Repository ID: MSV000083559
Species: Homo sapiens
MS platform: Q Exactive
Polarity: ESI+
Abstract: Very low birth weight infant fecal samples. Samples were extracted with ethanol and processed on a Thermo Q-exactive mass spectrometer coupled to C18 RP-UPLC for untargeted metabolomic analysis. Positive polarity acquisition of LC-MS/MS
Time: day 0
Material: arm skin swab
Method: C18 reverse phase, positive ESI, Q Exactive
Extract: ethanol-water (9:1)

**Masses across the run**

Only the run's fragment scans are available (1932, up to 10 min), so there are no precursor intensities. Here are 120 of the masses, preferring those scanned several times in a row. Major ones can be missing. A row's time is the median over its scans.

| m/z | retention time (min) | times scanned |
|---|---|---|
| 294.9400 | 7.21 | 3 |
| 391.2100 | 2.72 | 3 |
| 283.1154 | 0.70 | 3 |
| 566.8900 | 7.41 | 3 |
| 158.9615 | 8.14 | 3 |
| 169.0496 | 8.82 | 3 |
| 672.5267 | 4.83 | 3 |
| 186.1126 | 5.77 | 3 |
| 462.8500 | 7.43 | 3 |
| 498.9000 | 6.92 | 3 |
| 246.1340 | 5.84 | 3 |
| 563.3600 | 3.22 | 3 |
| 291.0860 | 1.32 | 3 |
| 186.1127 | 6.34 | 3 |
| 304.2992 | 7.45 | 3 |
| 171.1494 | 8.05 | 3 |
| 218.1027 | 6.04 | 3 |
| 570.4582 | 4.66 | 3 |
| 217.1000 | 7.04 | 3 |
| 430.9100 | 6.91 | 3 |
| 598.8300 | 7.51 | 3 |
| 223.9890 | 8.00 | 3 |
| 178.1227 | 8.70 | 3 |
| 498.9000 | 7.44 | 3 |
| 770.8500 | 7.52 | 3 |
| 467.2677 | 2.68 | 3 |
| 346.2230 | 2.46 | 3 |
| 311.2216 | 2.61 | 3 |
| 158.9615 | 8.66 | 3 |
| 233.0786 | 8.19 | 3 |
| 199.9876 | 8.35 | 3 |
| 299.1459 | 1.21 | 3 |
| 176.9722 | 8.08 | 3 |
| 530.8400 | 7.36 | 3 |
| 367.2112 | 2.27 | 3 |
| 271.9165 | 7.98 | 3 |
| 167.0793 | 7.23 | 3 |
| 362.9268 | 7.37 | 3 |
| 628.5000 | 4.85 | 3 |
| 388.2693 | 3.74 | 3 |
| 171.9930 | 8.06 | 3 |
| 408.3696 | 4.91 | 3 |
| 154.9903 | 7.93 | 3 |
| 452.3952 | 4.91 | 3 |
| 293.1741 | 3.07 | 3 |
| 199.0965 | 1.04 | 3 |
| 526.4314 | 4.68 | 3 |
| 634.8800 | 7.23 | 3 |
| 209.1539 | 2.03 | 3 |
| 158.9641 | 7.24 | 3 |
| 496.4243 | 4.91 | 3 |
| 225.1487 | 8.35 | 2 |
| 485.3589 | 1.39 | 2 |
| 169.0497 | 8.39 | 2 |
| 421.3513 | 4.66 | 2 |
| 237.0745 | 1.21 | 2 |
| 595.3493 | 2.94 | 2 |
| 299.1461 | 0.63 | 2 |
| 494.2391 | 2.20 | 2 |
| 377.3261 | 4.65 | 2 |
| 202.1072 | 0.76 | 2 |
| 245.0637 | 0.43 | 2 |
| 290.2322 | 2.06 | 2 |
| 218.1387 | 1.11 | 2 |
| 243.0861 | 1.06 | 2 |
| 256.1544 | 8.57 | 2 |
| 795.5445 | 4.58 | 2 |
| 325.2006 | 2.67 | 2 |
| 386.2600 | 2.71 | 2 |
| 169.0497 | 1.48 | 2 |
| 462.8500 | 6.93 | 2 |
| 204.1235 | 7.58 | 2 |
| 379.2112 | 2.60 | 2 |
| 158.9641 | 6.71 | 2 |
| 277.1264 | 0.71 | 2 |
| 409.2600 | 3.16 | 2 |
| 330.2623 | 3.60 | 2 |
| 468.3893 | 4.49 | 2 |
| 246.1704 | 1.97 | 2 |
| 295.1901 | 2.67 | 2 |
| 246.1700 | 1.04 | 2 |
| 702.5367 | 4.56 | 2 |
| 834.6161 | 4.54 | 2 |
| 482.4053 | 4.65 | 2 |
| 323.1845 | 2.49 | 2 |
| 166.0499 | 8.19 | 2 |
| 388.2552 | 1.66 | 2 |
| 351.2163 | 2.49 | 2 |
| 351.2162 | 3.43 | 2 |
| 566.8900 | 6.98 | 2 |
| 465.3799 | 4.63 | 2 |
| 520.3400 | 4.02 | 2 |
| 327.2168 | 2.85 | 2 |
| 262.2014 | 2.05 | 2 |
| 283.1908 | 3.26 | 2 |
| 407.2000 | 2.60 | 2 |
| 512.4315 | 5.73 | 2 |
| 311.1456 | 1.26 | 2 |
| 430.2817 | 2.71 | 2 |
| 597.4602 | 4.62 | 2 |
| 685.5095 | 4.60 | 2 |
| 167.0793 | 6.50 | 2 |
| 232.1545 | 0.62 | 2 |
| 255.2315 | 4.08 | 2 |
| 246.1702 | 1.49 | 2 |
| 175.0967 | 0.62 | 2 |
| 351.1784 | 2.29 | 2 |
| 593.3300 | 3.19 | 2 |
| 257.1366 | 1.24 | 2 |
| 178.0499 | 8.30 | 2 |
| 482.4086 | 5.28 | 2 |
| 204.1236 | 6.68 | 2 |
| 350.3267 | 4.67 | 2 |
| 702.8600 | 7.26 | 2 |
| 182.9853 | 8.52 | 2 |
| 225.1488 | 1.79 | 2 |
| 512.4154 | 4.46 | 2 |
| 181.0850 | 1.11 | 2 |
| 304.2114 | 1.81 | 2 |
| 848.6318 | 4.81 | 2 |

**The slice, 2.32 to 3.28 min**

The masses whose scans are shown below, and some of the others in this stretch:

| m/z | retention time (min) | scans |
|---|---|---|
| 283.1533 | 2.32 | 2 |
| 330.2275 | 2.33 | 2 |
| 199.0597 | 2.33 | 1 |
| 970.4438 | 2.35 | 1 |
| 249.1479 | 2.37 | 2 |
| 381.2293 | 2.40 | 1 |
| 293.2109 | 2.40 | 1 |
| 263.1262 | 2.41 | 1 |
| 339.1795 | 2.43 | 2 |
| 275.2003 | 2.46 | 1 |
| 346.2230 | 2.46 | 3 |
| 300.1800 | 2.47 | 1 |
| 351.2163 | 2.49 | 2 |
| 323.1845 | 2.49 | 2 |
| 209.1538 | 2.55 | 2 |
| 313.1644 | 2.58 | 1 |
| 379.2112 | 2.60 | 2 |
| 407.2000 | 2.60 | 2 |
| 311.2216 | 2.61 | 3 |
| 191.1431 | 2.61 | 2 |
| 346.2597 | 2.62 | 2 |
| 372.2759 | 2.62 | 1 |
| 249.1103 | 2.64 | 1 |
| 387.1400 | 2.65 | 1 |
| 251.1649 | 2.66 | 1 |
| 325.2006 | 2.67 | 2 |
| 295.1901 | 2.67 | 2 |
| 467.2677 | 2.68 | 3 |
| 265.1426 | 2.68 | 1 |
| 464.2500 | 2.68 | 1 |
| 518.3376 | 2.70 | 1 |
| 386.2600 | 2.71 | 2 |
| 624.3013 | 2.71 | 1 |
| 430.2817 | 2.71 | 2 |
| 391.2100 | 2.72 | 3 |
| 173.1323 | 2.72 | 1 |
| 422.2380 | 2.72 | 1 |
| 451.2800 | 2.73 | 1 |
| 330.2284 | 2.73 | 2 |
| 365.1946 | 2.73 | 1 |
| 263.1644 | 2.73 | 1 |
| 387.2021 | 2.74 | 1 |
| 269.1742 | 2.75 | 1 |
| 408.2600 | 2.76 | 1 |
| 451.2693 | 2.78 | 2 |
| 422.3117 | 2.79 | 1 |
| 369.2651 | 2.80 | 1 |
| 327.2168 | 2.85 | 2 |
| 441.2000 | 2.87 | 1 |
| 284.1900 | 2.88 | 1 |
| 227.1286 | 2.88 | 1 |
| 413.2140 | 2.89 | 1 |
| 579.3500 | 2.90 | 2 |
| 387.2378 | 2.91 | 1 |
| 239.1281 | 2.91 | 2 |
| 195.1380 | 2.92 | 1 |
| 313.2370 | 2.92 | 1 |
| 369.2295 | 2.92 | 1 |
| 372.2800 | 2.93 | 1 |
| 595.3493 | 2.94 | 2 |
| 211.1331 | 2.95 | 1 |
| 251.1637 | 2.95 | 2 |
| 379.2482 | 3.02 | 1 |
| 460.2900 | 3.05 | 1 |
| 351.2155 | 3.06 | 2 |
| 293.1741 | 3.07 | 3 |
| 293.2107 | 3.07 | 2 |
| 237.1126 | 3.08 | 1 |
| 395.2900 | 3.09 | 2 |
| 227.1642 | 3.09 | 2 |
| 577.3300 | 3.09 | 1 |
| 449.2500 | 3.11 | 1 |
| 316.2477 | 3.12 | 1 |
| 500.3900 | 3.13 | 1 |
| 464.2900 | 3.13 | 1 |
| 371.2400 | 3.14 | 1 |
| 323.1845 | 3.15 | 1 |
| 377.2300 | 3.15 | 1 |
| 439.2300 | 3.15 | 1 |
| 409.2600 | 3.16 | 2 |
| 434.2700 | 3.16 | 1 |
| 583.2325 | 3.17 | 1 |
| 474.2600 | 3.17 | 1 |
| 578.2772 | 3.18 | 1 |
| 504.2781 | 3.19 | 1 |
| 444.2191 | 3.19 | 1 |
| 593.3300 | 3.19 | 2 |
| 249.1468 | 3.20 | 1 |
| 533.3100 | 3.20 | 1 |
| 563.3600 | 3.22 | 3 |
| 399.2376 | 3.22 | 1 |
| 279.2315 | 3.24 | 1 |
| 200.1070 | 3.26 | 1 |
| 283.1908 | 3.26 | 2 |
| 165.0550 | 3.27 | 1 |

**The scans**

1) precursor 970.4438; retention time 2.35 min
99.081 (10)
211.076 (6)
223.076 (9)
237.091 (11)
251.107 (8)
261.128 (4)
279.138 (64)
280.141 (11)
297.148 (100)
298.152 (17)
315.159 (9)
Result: Ion C50H68NO18+, likely [2M+NH4]+ of C25H32O9; structure open. This ion alone may not settle the call. (p = 0.92).
Annotated peaks:
- 315.159 = C19H23O4+
- 297.148 = C19H21O3+
- 279.138 = C19H19O2+
- 261.128 = C19H17O+
- 251.107 = C17H15O2+
- 237.091 = C16H13O2+
- 223.076 = C15H11O2+
- 211.076 = C14H11O2+
- 99.081 = C6H11O+

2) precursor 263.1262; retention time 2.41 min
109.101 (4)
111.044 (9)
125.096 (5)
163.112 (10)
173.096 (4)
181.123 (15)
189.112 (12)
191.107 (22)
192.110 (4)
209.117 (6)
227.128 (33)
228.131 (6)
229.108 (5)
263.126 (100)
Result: The ion is C13H20NaO4+. This ion alone may not settle the call. (p = 0.93).
Annotated peaks:
- 263.126 = C13H20NaO4+ (precursor)
- 227.128 = C12H19O4+ (loss of CHNa)
- 209.117 = C12H17O3+ (loss of CH3NaO)
- 191.107 = C12H15O2+
- 189.112 = C9H17O4+ (loss of C4H3Na)
- 181.123 = C11H17O2+ (loss of C2H3NaO2)
- 173.096 = C12H13O+
- 163.112 = C11H15O+
- 125.096 = C8H13O+
- 111.044 = C6H7O2+
- 109.101 = C8H13+

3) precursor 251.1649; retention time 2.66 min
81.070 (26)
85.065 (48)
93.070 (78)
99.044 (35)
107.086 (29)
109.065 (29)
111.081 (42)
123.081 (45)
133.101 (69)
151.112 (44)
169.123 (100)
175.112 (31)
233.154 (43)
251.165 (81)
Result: The ion is C15H23O3+. (p = 1.00).
Annotated peaks:
- 251.165 = C15H23O3+ (precursor)
- 233.154 = C15H21O2+ (loss of H2O)
- 175.112 = C12H15O+ (loss of C3H8O2)
- 169.123 = C10H17O2+ (loss of C5H6O)
- 151.112 = C10H15O+
- 133.101 = C10H13+
- 111.081 = C7H11O+
- 109.065 = C7H9O+
- 107.086 = C8H11+
- 99.044 = C5H7O2+
- 93.070 = C7H9+
- 85.065 = C5H9O+
- 81.070 = C6H9+

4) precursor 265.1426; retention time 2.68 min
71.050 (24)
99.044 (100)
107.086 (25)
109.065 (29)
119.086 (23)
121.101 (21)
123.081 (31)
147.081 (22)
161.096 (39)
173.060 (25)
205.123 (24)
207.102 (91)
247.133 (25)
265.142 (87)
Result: The ion is C15H21O4+. (p = 1.00).
Annotated peaks:
- 265.142 = C15H21O4+ (precursor)
- 247.133 = C15H19O3+ (loss of H2O)
- 207.102 = C12H15O3+ (loss of C3H6O)
- 205.123 = C13H17O2+ (loss of C2H4O2)
- 161.096 = C11H13O+
- 147.081 = C10H11O+
- 121.101 = C9H13+
- 119.086 = C9H11+
- 109.065 = C7H9O+
- 107.086 = C8H11+
- 99.044 = C5H7O2+
- 71.050 = C4H7O+
Chance of each structure:
- CC(=O)CCC1=C(C)CC2OC(=O)C(C)C2CC1=O as [M+H]+: 0.06
- 4,4-bis(2-oxopropyl)nonane-2,5,8-trione, CC(=O)CCC(=O)C(CC(C)=O)(CC(C)=O)CC(C)=O as [M+H-H2O]+: 0.06
- not listed: 0.88

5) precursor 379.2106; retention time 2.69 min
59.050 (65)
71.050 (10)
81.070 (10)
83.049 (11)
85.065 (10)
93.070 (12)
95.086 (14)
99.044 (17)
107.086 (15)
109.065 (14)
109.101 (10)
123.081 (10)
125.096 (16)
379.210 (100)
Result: Tentative composition C19H32NaO6+. This ion alone may not settle the call. (p = 0.77).
Annotated peaks:
- 379.210 = C19H32NaO6+ (precursor)
- 125.096 = C8H13O+
- 109.101 = C8H13+
- 109.065 = C7H9O+
- 107.086 = C8H11+
- 99.044 = C5H7O2+
- 95.086 = C7H11+
- 93.070 = C7H9+
- 85.065 = C5H9O+
- 83.049 = C5H7O+
- 81.070 = C6H9+
- 71.050 = C4H7O+
- 59.050 = C3H7O+

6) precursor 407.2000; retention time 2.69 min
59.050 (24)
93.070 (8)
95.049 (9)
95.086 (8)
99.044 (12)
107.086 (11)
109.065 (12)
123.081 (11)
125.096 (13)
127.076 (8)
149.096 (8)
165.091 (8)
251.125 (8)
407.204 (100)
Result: Tentative formulas, best first: C29H27O2+, score 0.67; C17H31N2O9+, score 0.21; C21H31N2O4S+, score 0.12. Assuming C29H27O2+: peaks explained: 165.091 C10H13O2+, 149.096 C10H13O+, 127.076 C7H11O2+, 125.096 C8H13O+, 109.065 C7H9O+, 107.086 C8H11+, 99.044 C5H7O2+, 95.086 C7H11+, 95.049 C6H7O+, 93.070 C7H9+, 59.050 C3H7O+. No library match.

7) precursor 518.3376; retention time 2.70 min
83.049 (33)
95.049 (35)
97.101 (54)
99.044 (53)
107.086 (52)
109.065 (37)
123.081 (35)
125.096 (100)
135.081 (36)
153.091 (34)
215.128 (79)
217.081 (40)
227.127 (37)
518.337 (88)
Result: Small ions: 107.086 C8H11+, 97.101 C7H13+. No confident formula. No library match.

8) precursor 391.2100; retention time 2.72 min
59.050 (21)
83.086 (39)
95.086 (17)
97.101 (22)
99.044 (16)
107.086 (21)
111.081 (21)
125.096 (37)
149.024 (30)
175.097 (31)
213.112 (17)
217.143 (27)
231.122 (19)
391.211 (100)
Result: The ion is C22H31O6+. (p = 0.93).
Annotated peaks:
- 391.211 = C22H31O6+ (precursor)
- 231.122 = C11H19O5+
- 217.143 = C11H21O4+
- 213.112 = C11H17O4+
- 175.097 = C8H15O4+
- 149.024 = C8H5O3+
- 125.096 = C8H13O+
- 111.081 = C7H11O+
- 107.086 = C8H11+
- 99.044 = C5H7O2+
- 97.101 = C7H13+
- 95.086 = C7H11+
- 83.086 = C6H11+
- 59.050 = C3H7O+

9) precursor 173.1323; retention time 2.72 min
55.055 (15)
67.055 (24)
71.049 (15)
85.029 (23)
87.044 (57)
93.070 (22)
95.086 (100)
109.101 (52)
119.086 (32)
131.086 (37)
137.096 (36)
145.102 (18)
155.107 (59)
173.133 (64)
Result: Tentative composition C13H17+. (p = 0.72).
Annotated peaks:
- 173.133 = C13H17+ (precursor)
- 145.102 = C11H13+ (loss of C2H4)
- 131.086 = C10H11+ (loss of C3H6)
- 119.086 = C9H11+ (loss of C4H6)
- 109.101 = C8H13+ (loss of C5H4)
- 95.086 = C7H11+ (loss of C6H6)
- 93.070 = C7H9+ (loss of C6H8)
- 67.055 = C5H7+
- 55.055 = C4H7+

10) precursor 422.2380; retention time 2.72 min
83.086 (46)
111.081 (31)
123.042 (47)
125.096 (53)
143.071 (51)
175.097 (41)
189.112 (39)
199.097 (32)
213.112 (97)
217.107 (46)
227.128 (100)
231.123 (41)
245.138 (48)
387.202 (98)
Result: Tentative composition C19H36NO9+.
Annotated peaks:
- 387.202 = C19H31O8+ (loss of H2O + NH3)
- 245.138 = C12H21O5+
- 231.123 = C11H19O5+
- 227.128 = C12H19O4+
- 217.107 = C10H17O5+
- 213.112 = C11H17O4+
- 199.097 = C10H15O4+
- 189.112 = C9H17O4+
- 175.097 = C8H15O4+
- 143.071 = C7H11O3+
- 125.096 = C8H13O+
- 111.081 = C7H11O+
- 83.086 = C6H11+

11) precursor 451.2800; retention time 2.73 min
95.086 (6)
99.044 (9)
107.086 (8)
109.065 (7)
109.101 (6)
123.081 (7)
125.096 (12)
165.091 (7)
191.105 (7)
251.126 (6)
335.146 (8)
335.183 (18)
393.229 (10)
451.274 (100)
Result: Small ions: 109.101 C8H13+, 107.086 C8H11+, 95.086 C7H11+. No confident formula. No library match.

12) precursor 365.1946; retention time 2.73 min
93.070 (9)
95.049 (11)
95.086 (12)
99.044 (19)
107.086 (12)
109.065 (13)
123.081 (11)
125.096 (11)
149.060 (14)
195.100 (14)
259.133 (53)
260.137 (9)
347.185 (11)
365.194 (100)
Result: The ion is C20H29O6+. This scan alone may not settle the call. (p = 0.95).
Annotated peaks:
- 365.194 = C20H29O6+ (precursor)
- 347.185 = C20H27O5+ (loss of H2O)
- 259.133 = C16H19O3+
- 149.060 = C9H9O2+
- 125.096 = C8H13O+
- 109.065 = C7H9O+
- 107.086 = C8H11+
- 99.044 = C5H7O2+
- 95.086 = C7H11+
- 95.049 = C6H7O+
- 93.070 = C7H9+

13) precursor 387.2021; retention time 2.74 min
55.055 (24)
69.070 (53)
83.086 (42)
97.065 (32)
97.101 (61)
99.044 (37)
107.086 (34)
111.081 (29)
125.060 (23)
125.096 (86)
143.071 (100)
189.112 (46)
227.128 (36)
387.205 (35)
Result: Ion C19H31O8+, likely [M+H]+ of C19H30O8; structure open. This scan alone may not settle the call. (p = 0.71).
Annotated peaks:
- 387.205 = C19H31O8+ (precursor)
- 227.128 = C12H19O4+
- 189.112 = C9H17O4+
- 143.071 = C7H11O3+
- 125.096 = C8H13O+
- 125.060 = C7H9O2+
- 111.081 = C7H11O+
- 107.086 = C8H11+
- 99.044 = C5H7O2+
- 97.101 = C7H13+
- 97.065 = C6H9O+
- 83.086 = C6H11+
- 69.070 = C5H9+
- 55.055 = C4H7+

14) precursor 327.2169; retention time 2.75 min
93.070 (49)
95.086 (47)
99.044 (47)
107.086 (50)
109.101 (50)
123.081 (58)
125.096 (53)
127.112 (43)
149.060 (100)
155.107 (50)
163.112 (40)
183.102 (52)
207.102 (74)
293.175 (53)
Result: Ion C18H31O5+, likely [M+H]+ of C18H30O5; structure open. (p = 0.96).
Annotated peaks:
- 293.175 = C17H25O4+
- 183.102 = C10H15O3+
- 163.112 = C11H15O+
- 155.107 = C9H15O2+
- 149.060 = C9H9O2+
- 127.112 = C8H15O+
- 125.096 = C8H13O+
- 109.101 = C8H13+
- 107.086 = C8H11+
- 99.044 = C5H7O2+
- 95.086 = C7H11+
- 93.070 = C7H9+

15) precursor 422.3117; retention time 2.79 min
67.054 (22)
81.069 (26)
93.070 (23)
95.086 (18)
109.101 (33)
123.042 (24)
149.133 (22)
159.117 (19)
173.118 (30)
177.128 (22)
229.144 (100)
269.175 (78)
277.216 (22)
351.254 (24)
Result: Likely the lipid MG 18:1;O3 (C21H40O7, [M+NH4]+). (p = 0.72).
Annotated peaks:
- 351.254 = C21H35O4+
- 277.216 = C18H29O2+
- 229.144 = C12H21O4+
- 177.128 = C12H17O+
- 173.118 = C9H17O3+
- 159.117 = C12H15+
- 149.133 = C11H17+
- 109.101 = C8H13+
- 95.086 = C7H11+
- 93.070 = C7H9+
- 81.069 = C6H9+
- 67.054 = C5H7+

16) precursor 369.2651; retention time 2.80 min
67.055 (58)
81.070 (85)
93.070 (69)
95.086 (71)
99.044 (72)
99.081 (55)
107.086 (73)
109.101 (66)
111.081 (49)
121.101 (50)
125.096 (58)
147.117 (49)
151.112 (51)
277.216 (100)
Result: Appears at about the same time as scan 15, and together they fit one molecule, C21H40O7, as [M+NH4]+ there and [M+H-2H2O]+ here. That would make the ion C21H37O5+.
Annotated peaks:
- 151.112 = C10H15O+
- 147.117 = C11H15+
- 125.096 = C8H13O+
- 121.101 = C9H13+
- 111.081 = C7H11O+
- 109.101 = C8H13+
- 107.086 = C8H11+
- 99.044 = C5H7O2+
- 95.086 = C7H11+
- 93.070 = C7H9+
- 81.070 = C6H9+
- 67.055 = C5H7+

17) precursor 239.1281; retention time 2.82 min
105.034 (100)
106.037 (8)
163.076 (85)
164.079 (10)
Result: Ion C13H19O4+, likely [M+H]+ of C13H18O4; structure open. (p = 0.97).
Annotated peaks:
- 163.076 = C10H11O2+ (loss of C3H8O2)
- 105.034 = C7H5O+

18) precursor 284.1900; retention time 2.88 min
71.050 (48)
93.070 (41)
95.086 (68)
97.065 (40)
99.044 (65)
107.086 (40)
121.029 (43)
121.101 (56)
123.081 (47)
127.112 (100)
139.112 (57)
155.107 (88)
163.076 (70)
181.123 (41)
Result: Small ions: 121.101 C9H13+, 107.086 C8H11+, 95.086 C7H11+, 93.070 C7H9+, 71.050 C4H7O+. No confident formula. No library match.

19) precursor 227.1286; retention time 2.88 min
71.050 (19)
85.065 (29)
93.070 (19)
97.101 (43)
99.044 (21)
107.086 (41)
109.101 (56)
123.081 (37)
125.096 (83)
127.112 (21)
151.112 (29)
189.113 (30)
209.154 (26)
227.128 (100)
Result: The ion is C12H19O4+. (p = 0.99).
Annotated peaks:
- 227.128 = C12H19O4+ (precursor)
- 189.113 = C9H17O4+ (loss of C3H2)
- 151.112 = C10H15O+ (loss of C2H4O3)
- 127.112 = C8H15O+
- 125.096 = C8H13O+
- 109.101 = C8H13+
- 107.086 = C8H11+
- 99.044 = C5H7O2+
- 97.101 = C7H13+
- 93.070 = C7H9+
- 85.065 = C5H9O+
- 71.050 = C4H7O+

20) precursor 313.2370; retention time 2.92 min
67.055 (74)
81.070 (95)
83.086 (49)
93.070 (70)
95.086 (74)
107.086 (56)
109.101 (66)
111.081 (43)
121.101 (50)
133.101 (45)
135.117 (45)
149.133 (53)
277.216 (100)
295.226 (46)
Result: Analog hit: FA 18:3;O | [M+H]+ | delta +18.0106 | +H2O. Ion formula C18H33O4+. Suggests water added: a hydrated form, or a less dehydrated ion of the same compound. The formula is firmer than the structure.
Annotated peaks:
- 295.226 = C18H31O3+ (loss of H2O)
- 277.216 = C18H29O2+ (loss of 2 H2O)
- 149.133 = C11H17+
- 135.117 = C10H15+
- 133.101 = C10H13+
- 121.101 = C9H13+
- 111.081 = C7H11O+
- 109.101 = C8H13+
- 107.086 = C8H11+
- 95.086 = C7H11+
- 93.070 = C7H9+
- 83.086 = C6H11+
- 81.070 = C6H9+
- 67.055 = C5H7+

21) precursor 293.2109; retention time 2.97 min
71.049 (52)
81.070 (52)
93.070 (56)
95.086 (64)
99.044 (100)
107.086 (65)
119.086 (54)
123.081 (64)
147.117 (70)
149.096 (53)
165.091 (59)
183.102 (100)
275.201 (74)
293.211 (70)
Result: The ion is C18H29O3+. (p = 1.00).
Annotated peaks:
- 293.211 = C18H29O3+ (precursor)
- 275.201 = C18H27O2+ (loss of H2O)
- 183.102 = C10H15O3+
- 165.091 = C10H13O2+
- 149.096 = C10H13O+
- 147.117 = C11H15+
- 119.086 = C9H11+
- 107.086 = C8H11+
- 99.044 = C5H7O2+
- 95.086 = C7H11+
- 93.070 = C7H9+
- 81.070 = C6H9+
- 71.049 = C4H7O+

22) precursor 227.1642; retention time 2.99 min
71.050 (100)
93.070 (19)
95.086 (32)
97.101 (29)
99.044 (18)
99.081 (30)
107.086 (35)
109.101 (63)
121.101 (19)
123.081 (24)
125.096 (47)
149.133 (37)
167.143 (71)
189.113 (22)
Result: Ion C13H23O3+, likely [M+H]+ of C13H22O3; structure open. (p = 0.79).
Annotated peaks:
- 167.143 = C11H19O+ (loss of C2H4O2)
- 149.133 = C11H17+ (loss of C2H6O3)
- 125.096 = C8H13O+
- 121.101 = C9H13+
- 109.101 = C8H13+
- 107.086 = C8H11+
- 99.081 = C6H11O+
- 99.044 = C5H7O2+
- 97.101 = C7H13+
- 95.086 = C7H11+
- 93.070 = C7H9+
- 71.050 = C4H7O+

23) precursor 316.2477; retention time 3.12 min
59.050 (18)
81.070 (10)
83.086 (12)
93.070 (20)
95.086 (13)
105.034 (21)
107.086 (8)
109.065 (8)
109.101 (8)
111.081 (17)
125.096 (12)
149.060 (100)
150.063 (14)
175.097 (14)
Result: The ion is C17H34NO4+. This scan alone may not settle the call. (p = 0.95).
Annotated peaks:
- 175.097 = C8H15O4+
- 149.060 = C9H9O2+
- 125.096 = C8H13O+
- 111.081 = C7H11O+
- 109.101 = C8H13+
- 109.065 = C7H9O+
- 107.086 = C8H11+
- 105.034 = C7H5O+
- 95.086 = C7H11+
- 93.070 = C7H9+
- 83.086 = C6H11+
- 81.070 = C6H9+
- 59.050 = C3H7O+

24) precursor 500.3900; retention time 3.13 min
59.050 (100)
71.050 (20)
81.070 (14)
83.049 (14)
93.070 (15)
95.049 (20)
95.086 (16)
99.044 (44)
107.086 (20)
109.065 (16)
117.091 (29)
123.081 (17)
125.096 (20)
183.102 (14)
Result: Small ions: 107.086 C8H11+, 95.086 C7H11+, 93.070 C7H9+, 81.070 C6H9+, 71.050 C4H7O+, 59.050 C3H7O+. No confident formula. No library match.

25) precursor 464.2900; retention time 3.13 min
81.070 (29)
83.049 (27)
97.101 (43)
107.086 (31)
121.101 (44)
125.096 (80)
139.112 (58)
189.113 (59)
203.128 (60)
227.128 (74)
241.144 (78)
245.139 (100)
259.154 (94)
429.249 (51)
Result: Small ions: 121.101 C9H13+, 107.086 C8H11+, 97.101 C7H13+, 81.070 C6H9+. No confident formula. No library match.

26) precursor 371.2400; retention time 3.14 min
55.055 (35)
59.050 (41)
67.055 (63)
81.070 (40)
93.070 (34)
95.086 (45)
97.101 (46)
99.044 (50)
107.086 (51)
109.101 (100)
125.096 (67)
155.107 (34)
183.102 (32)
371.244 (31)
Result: Tentative composition C18H36NaO6+. This ion alone may not settle the call. (p = 0.57).
Annotated peaks:
- 371.244 = C18H36NaO6+ (precursor)
- 183.102 = C10H15O3+
- 155.107 = C9H15O2+
- 125.096 = C8H13O+
- 109.101 = C8H13+
- 107.086 = C8H11+
- 99.044 = C5H7O2+
- 97.101 = C7H13+
- 95.086 = C7H11+
- 93.070 = C7H9+
- 81.070 = C6H9+
- 67.055 = C5H7+
- 59.050 = C3H7O+
- 55.055 = C4H7+

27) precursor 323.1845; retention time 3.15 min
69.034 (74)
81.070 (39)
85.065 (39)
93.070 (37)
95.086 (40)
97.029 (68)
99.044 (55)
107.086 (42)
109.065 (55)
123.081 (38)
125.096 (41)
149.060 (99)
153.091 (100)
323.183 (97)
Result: Tentative composition C18H27O5+. This scan alone may not settle the call. (p = 0.89).
Annotated peaks:
- 323.183 = C18H27O5+ (precursor)
- 153.091 = C9H13O2+
- 149.060 = C9H9O2+
- 125.096 = C8H13O+
- 109.065 = C7H9O+
- 107.086 = C8H11+
- 99.044 = C5H7O2+
- 97.029 = C5H5O2+
- 95.086 = C7H11+
- 93.070 = C7H9+
- 85.065 = C5H9O+
- 81.070 = C6H9+
- 69.034 = C4H5O+

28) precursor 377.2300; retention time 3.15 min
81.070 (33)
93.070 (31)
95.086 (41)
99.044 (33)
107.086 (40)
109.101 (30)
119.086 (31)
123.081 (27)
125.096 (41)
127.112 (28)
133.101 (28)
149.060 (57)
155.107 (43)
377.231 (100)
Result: Tentative composition C22H33O5+. This scan alone may not settle the call. (p = 0.72).
Annotated peaks:
- 377.231 = C22H33O5+ (precursor)
- 155.107 = C9H15O2+
- 149.060 = C9H9O2+
- 133.101 = C10H13+
- 127.112 = C8H15O+
- 125.096 = C8H13O+
- 119.086 = C9H11+
- 109.101 = C8H13+
- 107.086 = C8H11+
- 99.044 = C5H7O2+
- 95.086 = C7H11+
- 93.070 = C7H9+
- 81.070 = C6H9+

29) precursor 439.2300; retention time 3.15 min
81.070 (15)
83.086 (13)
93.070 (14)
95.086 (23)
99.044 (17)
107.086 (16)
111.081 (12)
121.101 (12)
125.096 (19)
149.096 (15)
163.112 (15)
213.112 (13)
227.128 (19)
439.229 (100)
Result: Ion C21H36NaO8+, likely [M+Na]+ of C21H36O8; structure open. This scan alone may not settle the call. (p = 0.80).
Annotated peaks:
- 439.229 = C21H36NaO8+ (precursor)
- 227.128 = C12H19O4+
- 213.112 = C11H17O4+
- 163.112 = C11H15O+
- 149.096 = C10H13O+
- 125.096 = C8H13O+
- 121.101 = C9H13+
- 111.081 = C7H11O+
- 107.086 = C8H11+
- 99.044 = C5H7O2+
- 95.086 = C7H11+
- 93.070 = C7H9+
- 83.086 = C6H11+
- 81.070 = C6H9+

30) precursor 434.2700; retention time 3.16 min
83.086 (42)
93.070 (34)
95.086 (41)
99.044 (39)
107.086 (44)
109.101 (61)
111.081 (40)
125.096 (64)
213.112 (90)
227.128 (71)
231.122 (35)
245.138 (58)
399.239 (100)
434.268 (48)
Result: Small ions: 109.101 C8H13+, 107.086 C8H11+, 95.086 C7H11+, 93.070 C7H9+, 83.086 C6H11+. No confident formula. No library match.

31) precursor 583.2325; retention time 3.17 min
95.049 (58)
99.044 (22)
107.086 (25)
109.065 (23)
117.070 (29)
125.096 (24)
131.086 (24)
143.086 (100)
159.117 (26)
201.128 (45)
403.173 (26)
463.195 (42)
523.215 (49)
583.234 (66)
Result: Tentative composition C26H40NaO13+. (p = 0.74).
Annotated peaks:
- 583.234 = C26H40NaO13+ (precursor)
- 523.215 = C24H36NaO11+ (loss of C2H4O2)
- 403.173 = C20H28NaO7+
- 201.128 = C14H17O+
- 159.117 = C12H15+
- 143.086 = C11H11+
- 131.086 = C10H11+
- 125.096 = C8H13O+
- 117.070 = C9H9+
- 109.065 = C7H9O+
- 107.086 = C8H11+
- 99.044 = C5H7O2+
- 95.049 = C6H7O+

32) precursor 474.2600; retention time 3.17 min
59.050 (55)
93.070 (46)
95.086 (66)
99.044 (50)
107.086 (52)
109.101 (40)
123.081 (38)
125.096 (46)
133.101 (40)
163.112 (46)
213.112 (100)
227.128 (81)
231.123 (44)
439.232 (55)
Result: Tentative composition C21H42NNaO7P+. This spectrum alone may not be enough to confirm it. (p = 0.68).
Annotated peaks:
- 227.128 = C12H19O4+
- 213.112 = C11H17O4+
- 163.112 = C11H15O+
- 133.101 = C10H13+
- 125.096 = C8H13O+
- 109.101 = C8H13+
- 107.086 = C8H11+
- 99.044 = C5H7O2+
- 95.086 = C7H11+
- 93.070 = C7H9+
- 59.050 = C3H7O+

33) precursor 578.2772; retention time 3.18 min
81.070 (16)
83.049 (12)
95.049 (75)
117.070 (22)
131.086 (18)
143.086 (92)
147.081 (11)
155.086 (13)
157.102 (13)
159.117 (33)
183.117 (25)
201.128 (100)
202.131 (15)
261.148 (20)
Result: Ion C26H44NO13+, likely [M+NH4]+ of C26H40O13; structure open. (p = 0.88).
Annotated peaks:
- 261.148 = C16H21O3+
- 201.128 = C14H17O+
- 183.117 = C14H15+
- 159.117 = C12H15+
- 157.102 = C12H13+
- 155.086 = C12H11+
- 147.081 = C10H11O+
- 143.086 = C11H11+
- 131.086 = C10H11+
- 117.070 = C9H9+
- 95.049 = C6H7O+
- 83.049 = C5H7O+
- 81.070 = C6H9+

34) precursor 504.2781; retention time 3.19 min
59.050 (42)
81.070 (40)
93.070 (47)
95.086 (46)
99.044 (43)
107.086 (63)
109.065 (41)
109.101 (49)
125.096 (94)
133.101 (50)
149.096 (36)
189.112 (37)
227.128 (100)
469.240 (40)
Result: Precursor loses H2O + NH3 to 469.240. Small ions: 133.101 C10H13+, 109.101 C8H13+, 107.086 C8H11+, 95.086 C7H11+, 93.070 C7H9+, 81.070 C6H9+, 59.050 C3H7O+. Tentative formulas, best first: C28H42NO5S+, score 0.31. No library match.

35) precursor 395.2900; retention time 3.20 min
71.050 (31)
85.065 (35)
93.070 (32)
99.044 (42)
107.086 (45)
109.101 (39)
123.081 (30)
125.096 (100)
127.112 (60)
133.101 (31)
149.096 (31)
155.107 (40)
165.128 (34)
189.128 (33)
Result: Small ions: 133.101 C10H13+, 109.101 C8H13+, 107.086 C8H11+, 93.070 C7H9+, 71.050 C4H7O+. No confident formula. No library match.

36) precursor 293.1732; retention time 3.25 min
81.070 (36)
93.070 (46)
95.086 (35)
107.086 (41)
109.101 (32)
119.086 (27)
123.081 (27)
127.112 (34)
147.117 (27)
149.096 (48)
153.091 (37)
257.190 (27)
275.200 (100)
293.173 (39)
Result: Ion C15H26NaO4+, likely [M+Na]+ of C15H26O4; structure open. (p = 0.75).
Annotated peaks:
- 293.173 = C15H26NaO4+ (precursor)
- 153.091 = C9H13O2+
- 149.096 = C10H13O+
- 147.117 = C11H15+
- 127.112 = C8H15O+
- 119.086 = C9H11+
- 109.101 = C8H13+
- 107.086 = C8H11+
- 95.086 = C7H11+
- 93.070 = C7H9+
- 81.070 = C6H9+

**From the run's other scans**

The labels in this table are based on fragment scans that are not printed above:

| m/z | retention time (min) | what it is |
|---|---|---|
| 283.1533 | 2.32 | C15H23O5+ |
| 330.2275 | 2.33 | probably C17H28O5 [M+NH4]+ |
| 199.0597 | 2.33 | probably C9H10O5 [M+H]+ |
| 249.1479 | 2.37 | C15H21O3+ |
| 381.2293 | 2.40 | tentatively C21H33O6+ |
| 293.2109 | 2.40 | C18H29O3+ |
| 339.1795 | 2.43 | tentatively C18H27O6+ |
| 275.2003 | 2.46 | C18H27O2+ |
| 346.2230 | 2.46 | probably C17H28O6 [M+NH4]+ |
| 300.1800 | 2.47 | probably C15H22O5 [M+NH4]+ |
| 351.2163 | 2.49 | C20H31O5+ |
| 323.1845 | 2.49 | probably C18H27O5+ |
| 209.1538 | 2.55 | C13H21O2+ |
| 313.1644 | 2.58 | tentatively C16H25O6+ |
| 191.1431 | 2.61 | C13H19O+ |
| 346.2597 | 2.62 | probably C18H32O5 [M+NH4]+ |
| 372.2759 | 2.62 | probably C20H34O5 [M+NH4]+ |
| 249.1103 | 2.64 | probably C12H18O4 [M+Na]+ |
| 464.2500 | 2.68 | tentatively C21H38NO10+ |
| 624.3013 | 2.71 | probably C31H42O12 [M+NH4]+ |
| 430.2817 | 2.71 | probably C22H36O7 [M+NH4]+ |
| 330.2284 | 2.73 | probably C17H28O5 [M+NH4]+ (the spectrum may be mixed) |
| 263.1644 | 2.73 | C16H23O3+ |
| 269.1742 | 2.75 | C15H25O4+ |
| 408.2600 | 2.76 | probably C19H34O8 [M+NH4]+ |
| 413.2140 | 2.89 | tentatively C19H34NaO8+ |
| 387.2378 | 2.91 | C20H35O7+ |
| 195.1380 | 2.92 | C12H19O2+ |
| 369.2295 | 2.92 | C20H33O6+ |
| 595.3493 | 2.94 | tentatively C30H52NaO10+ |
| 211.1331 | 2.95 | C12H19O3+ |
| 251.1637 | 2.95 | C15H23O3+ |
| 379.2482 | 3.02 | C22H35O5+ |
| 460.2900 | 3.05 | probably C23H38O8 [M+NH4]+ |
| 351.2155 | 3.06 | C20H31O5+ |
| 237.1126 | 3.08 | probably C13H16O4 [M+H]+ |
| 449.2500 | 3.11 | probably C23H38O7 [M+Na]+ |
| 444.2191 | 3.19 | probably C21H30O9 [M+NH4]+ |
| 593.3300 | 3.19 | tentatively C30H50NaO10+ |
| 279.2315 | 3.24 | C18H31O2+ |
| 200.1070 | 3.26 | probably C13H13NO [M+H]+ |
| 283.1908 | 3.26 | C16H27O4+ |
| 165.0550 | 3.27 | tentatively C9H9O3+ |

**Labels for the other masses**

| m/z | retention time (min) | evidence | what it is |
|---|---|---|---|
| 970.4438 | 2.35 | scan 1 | probably C25H32O9 [2M+NH4]+ |
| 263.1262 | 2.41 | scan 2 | probably C13H20NaO4+ |
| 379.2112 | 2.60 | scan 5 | tentatively C19H32NaO6+ |
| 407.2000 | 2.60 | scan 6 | unknown |
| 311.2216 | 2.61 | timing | probably [M+H-H2O]+ of the molecule that gives 346.2597 (C18H32O5) |
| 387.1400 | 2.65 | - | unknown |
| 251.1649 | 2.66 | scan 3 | C15H23O3+ |
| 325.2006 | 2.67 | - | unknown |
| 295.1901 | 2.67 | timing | probably [M+H-H2O]+ of the molecule that gives 330.2284 (C17H28O5) |
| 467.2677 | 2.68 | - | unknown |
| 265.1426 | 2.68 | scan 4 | C15H21O4+ |
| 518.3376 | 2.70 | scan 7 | unknown |
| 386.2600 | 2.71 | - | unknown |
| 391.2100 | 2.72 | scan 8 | C22H31O6+ |
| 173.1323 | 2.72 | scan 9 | tentatively C13H17+ |
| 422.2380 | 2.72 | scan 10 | tentatively C19H36NO9+ |
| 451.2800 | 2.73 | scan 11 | unknown |
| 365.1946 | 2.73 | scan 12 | probably C20H29O6+ |
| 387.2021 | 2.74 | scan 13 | probably C19H30O8 [M+H]+ |
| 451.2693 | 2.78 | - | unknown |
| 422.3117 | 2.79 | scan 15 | likely MG 18:1;O3, C21H40O7 [M+NH4]+ |
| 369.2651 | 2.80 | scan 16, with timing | probably [M+H-2H2O]+ of the molecule that gives 422.3117 (likely MG 18:1;O3) |
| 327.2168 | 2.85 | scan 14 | probably C18H30O5 [M+H]+ |
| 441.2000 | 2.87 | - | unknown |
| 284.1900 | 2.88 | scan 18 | unknown |
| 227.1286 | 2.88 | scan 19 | C12H19O4+ |
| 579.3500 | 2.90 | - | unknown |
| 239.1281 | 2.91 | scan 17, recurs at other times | probably C13H18O4 [M+H]+ (perhaps background, or a peak's tail) |
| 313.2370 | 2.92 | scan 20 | C18H33O4+ |
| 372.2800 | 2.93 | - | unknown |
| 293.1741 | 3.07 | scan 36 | probably C15H26O4 [M+Na]+ |
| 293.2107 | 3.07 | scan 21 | C18H29O3+ |
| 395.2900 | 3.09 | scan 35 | unknown |
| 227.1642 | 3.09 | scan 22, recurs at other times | probably C13H22O3 [M+H]+ (perhaps background, or a peak's tail) |
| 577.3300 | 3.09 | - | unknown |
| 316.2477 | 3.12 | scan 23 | probably C17H34NO4+ |
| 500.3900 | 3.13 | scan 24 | unknown |
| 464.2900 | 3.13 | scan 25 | unknown |
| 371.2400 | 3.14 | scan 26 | tentatively C18H36NaO6+ |
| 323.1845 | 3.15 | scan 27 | tentatively C18H27O5+ |
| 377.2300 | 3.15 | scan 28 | tentatively C22H33O5+ |
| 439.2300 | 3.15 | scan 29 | probably C21H36O8 [M+Na]+ |
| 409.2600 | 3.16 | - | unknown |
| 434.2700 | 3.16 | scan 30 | unknown |
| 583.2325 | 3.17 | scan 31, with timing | probably [M+Na]+ of the molecule that gives 578.2772 (C26H40O13) |
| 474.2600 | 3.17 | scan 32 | tentatively C21H42NNaO7P+ |
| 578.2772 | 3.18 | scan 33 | probably C26H40O13 [M+NH4]+ |
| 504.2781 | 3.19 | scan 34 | unknown |
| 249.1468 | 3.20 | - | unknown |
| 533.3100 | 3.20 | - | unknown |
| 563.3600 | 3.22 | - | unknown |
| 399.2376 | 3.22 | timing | probably [M+H-H2O]+ of the molecule that gives 439.2300 (C21H36O8) |

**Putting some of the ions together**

- At 2.62 min, 2 masses probably come from one molecule, C18H32O5: 346.2597 [M+NH4]+ and 311.2216 [M+H-H2O]+.
- At 2.73 min, 2 masses probably come from one molecule, C17H28O5: 330.2284 [M+NH4]+ and 295.1901 [M+H-H2O]+.
- At 2.79 min, 2 masses probably come from one molecule, likely MG 18:1;O3 (C21H40O7): 422.3117 [M+NH4]+ and 369.2651 [M+H-2H2O]+.
- At 3.15 min, 2 masses probably come from one molecule, C21H36O8: 439.2300 [M+Na]+ and 399.2376 [M+H-H2O]+.
- At 3.18 min, 2 masses probably come from one molecule, C26H40O13: 578.2772 [M+NH4]+ and 583.2325 [M+Na]+.